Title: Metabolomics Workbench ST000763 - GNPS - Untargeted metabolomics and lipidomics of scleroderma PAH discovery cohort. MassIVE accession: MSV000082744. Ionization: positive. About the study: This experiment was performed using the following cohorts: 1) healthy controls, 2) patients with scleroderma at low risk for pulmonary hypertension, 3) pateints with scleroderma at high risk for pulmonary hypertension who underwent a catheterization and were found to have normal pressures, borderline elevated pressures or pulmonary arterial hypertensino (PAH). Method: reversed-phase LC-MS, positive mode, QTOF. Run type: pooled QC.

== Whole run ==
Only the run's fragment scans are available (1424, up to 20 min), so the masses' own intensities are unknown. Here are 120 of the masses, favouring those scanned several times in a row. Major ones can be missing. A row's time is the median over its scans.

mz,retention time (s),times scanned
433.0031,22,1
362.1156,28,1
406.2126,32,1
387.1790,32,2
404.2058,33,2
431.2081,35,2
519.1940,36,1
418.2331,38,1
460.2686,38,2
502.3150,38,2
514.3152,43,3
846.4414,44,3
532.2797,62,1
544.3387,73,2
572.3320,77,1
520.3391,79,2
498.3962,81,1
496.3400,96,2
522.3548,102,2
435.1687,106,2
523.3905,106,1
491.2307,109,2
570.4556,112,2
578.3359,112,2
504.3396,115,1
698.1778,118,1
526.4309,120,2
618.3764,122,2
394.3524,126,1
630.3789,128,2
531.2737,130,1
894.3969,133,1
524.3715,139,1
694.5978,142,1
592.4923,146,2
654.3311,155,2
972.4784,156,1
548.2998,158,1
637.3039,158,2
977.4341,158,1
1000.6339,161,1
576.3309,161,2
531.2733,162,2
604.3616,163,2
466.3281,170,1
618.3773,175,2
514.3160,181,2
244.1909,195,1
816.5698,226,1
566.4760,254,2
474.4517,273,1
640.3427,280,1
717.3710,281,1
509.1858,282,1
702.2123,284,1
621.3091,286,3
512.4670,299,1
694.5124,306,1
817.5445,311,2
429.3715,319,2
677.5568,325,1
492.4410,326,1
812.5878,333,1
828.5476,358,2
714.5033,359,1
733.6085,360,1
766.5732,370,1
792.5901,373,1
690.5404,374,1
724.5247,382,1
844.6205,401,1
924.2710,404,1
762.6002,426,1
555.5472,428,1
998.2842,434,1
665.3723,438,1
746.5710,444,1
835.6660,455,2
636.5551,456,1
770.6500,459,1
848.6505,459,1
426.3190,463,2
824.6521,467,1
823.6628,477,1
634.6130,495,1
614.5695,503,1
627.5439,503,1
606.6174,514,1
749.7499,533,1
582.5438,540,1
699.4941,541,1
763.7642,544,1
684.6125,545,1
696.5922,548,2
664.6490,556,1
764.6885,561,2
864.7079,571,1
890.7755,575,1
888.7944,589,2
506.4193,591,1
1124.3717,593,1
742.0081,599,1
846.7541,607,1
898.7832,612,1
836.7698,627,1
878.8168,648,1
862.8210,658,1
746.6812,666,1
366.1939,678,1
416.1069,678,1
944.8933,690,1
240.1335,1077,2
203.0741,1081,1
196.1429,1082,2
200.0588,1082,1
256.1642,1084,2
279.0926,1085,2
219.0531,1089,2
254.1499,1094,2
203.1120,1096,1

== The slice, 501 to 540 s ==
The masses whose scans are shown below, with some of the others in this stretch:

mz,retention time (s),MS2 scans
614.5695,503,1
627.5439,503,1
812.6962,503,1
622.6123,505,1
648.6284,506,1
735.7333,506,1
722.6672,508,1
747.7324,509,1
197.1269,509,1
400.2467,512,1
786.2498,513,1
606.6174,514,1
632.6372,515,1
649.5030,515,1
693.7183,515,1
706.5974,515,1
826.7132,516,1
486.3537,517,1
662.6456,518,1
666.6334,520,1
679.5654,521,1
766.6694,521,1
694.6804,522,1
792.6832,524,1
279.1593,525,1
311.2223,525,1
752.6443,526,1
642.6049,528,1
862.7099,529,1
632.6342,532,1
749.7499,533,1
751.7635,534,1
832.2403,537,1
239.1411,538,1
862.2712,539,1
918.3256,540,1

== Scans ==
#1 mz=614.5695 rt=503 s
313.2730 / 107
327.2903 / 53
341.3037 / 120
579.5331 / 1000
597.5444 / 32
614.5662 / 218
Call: Tentative composition C37H76NO5+.
Peaks:
- 614.5662 C37H76NO5+ (precursor)
- 579.5331 C37H71O4+ loss of H2O + NH3
- 341.3037 C21H41O3+
- 327.2903 C20H39O3+
- 313.2730 C19H37O3+

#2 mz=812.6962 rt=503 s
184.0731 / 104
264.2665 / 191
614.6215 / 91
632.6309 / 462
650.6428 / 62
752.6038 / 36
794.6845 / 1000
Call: C48H94NO8+; most likely C48H93NO8 as [M+H]+. No structure assigned. Estimated probability 1.00. Likely class: Sphingolipids.
Peaks:
- 794.6845 C48H92NO7+ loss of H2O
- 650.6428 C42H84NO3+
- 632.6309 C42H82NO2+
- 614.6215 C42H80NO+

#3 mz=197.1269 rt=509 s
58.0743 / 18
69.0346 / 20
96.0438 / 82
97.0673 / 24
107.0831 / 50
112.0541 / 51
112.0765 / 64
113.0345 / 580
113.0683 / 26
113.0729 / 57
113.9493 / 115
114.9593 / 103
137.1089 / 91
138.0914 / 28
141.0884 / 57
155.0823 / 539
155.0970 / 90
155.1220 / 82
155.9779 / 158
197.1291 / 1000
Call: Tentative composition C10H17N2O2+. A better scan would help confirm this. Estimated probability 0.76.
Peaks:
- 197.1291 C10H17N2O2+ (precursor)
- 155.0823 C7H11N2O2+ loss of C3H6
- 138.0914 C8H12NO+ loss of C2H5NO
- 113.0345 C4H5N2O2+ loss of C6H12
- 112.0765 C6H10NO+ loss of C4H7NO
- 96.0438 C5H6NO+
Candidates for C10H16N2O2 [M+H]+, with the chance of each:
- 0.13 1,3-dipropylpyrimidine-2,4-dione, CCCn1ccc(=O)n(CCC)c1=O
- 0.87 other

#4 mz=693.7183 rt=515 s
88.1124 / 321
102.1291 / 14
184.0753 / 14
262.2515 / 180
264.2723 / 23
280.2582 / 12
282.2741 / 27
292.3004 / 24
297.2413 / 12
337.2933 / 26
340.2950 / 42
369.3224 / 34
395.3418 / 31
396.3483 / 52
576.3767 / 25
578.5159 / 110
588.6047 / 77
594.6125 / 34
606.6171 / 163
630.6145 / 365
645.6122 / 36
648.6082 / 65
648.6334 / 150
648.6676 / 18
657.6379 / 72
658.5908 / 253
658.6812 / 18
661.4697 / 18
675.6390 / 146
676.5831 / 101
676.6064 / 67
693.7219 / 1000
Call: Reads as inorganic or metal-containing ion. A better scan would help confirm this. Estimated probability 0.78.

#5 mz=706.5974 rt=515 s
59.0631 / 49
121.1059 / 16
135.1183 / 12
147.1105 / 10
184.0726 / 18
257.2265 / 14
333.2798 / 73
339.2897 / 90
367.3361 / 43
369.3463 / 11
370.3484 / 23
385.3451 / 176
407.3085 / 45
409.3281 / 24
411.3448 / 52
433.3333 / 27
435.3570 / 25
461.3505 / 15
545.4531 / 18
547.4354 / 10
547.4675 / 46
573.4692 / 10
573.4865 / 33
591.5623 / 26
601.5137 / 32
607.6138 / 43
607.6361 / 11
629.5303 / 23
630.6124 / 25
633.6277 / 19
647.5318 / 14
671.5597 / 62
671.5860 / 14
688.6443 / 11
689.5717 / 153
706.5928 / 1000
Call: Level 3: TG 40:3 | C43H76O6 | [M+NH4]+. Only the total of carbons and double bonds is known.
Peaks:
- 706.5928 C43H80NO6+ (precursor)
- 689.5717 C43H77O6+ loss of NH3
- 671.5597 C43H75O5+ loss of H2O + NH3
- 573.4865 C37H65O4+
- 547.4354 C34H59O5+
- 433.3333 C27H45O4+
- 411.3448 C25H47O4+
- 385.3451 C27H45O+
- 370.3484 C26H44N+
- 367.3361 C27H43+
- 339.2897 C21H39O3+
- 333.2798 C22H37O2+
- 257.2265 C19H29+

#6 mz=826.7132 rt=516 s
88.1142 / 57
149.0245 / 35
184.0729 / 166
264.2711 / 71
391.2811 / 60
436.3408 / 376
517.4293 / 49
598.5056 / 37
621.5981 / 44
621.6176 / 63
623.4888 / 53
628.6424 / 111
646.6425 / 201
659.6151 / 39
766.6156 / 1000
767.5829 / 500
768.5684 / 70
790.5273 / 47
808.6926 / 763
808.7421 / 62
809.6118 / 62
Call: The ion is C49H96NO8+. A better scan would help confirm this.

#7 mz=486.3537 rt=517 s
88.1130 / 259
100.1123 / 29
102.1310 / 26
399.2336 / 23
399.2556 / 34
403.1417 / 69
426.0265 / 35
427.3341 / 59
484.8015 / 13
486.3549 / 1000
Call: Tentative composition C28H49NNaO4+. Another ion of the same compound would help confirm this. Estimated probability 0.71.
Peaks:
- 486.3549 C28H49NNaO4+ (precursor)
- 100.1123 C6H14N+
- 88.1130 C5H14N+

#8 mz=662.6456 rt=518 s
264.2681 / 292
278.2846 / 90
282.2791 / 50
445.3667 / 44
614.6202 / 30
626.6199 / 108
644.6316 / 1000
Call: Tentatively the lipid Cer 43:2;O2 (C43H83NO3, [M+H]+). Estimated probability 0.58.
Peaks:
- 644.6316 C43H82NO2+ loss of H2O
- 282.2791 C18H36NO+
- 278.2846 C19H36N+
- 264.2681 C18H34N+

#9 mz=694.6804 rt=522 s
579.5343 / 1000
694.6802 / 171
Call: Reads as inorganic or metal-containing ion. Estimated probability 0.80.

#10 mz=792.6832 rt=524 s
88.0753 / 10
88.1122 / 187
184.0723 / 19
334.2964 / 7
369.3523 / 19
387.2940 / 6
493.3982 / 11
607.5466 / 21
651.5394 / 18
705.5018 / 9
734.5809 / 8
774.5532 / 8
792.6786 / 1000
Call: Small ions: 88.1122 C5H14N+, 88.0753 C4H10NO+. No formula scored well. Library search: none.

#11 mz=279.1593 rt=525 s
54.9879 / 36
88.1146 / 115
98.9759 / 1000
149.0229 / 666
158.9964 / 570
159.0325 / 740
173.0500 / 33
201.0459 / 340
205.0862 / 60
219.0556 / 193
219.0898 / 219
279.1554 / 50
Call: Likely calcium adduct ion: CaC10H27N2O4+. Estimated probability 0.73.

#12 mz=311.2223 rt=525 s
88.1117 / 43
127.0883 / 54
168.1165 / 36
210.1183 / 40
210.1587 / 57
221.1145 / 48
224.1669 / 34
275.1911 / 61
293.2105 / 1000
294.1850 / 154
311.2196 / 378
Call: C18H31O4+; most likely C18H30O4 as [M+H]+. No structure assigned. A better scan would help confirm this. Estimated probability 0.70.
Peaks:
- 311.2196 C18H31O4+ (precursor)
- 293.2105 C18H29O3+ loss of H2O

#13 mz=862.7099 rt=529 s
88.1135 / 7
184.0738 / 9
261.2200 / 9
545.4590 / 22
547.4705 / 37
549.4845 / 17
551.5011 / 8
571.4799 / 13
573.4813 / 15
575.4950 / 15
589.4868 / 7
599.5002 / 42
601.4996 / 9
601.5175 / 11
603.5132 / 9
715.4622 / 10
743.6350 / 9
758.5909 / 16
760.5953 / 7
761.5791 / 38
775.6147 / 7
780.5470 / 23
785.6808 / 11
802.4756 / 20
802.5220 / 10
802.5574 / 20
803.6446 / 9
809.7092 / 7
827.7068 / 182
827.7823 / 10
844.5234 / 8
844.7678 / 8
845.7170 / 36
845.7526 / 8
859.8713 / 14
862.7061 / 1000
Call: Tentative composition C50H97NNaO8+. Another ion of the same compound would help confirm this.

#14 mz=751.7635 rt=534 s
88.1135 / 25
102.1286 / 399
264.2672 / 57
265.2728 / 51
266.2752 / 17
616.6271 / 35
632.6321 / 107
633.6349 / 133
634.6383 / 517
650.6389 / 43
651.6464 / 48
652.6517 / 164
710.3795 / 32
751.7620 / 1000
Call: Small ions: 102.1286 C6H16N+. Ranked ion formulas (unconfirmed): C48H99N2O3+, score 0.23. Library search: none.

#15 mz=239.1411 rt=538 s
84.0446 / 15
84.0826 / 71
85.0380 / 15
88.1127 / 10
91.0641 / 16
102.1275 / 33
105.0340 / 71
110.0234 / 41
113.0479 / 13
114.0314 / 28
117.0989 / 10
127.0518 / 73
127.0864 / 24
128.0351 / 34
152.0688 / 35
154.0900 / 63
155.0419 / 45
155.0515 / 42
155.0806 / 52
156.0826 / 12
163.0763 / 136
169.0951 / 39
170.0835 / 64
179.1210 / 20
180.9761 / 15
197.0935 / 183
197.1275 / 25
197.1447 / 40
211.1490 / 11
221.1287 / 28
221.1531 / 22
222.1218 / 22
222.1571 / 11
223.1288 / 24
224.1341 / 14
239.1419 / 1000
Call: Precursor loses C3H6 to 197.0935, C2H4O2 to 179.1210. Small ions: 128.0351 C5H6NO3+, 102.1275 C6H16N+, 88.1127 C5H14N+, 84.0446 C4H6NO+. No formula scored well. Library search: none.

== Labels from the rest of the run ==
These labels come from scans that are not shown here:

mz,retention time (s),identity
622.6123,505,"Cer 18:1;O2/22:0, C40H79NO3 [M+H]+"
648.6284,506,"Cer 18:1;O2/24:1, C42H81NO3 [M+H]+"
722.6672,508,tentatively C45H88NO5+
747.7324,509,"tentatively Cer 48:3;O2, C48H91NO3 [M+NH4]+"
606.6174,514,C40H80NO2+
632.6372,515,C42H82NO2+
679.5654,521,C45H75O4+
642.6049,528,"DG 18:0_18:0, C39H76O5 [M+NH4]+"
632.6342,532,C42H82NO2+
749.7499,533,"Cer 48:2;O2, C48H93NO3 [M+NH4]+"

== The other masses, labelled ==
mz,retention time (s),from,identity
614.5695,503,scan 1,tentatively C37H76NO5+
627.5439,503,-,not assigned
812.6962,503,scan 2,probably C48H93NO8 [M+H]+
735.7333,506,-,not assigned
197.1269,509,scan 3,tentatively C10H17N2O2+
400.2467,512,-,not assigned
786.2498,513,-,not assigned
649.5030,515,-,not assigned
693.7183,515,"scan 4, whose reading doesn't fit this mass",not assigned
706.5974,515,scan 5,"TG 40:3, C43H76O6 [M+NH4]+"
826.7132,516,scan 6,probably C49H96NO8+
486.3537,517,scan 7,tentatively C28H49NNaO4+
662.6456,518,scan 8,"tentatively Cer 43:2;O2, C43H83NO3 [M+H]+"
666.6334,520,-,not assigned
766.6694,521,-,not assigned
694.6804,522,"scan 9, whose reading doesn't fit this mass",not assigned
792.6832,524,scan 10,not assigned
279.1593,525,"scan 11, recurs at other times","probably a calcium adduct ion (perhaps background, or a peak's tail)"
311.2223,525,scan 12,probably C18H30O4 [M+H]+
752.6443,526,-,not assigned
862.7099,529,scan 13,tentatively C50H97NNaO8+
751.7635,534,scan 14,not assigned
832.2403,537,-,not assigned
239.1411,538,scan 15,not assigned
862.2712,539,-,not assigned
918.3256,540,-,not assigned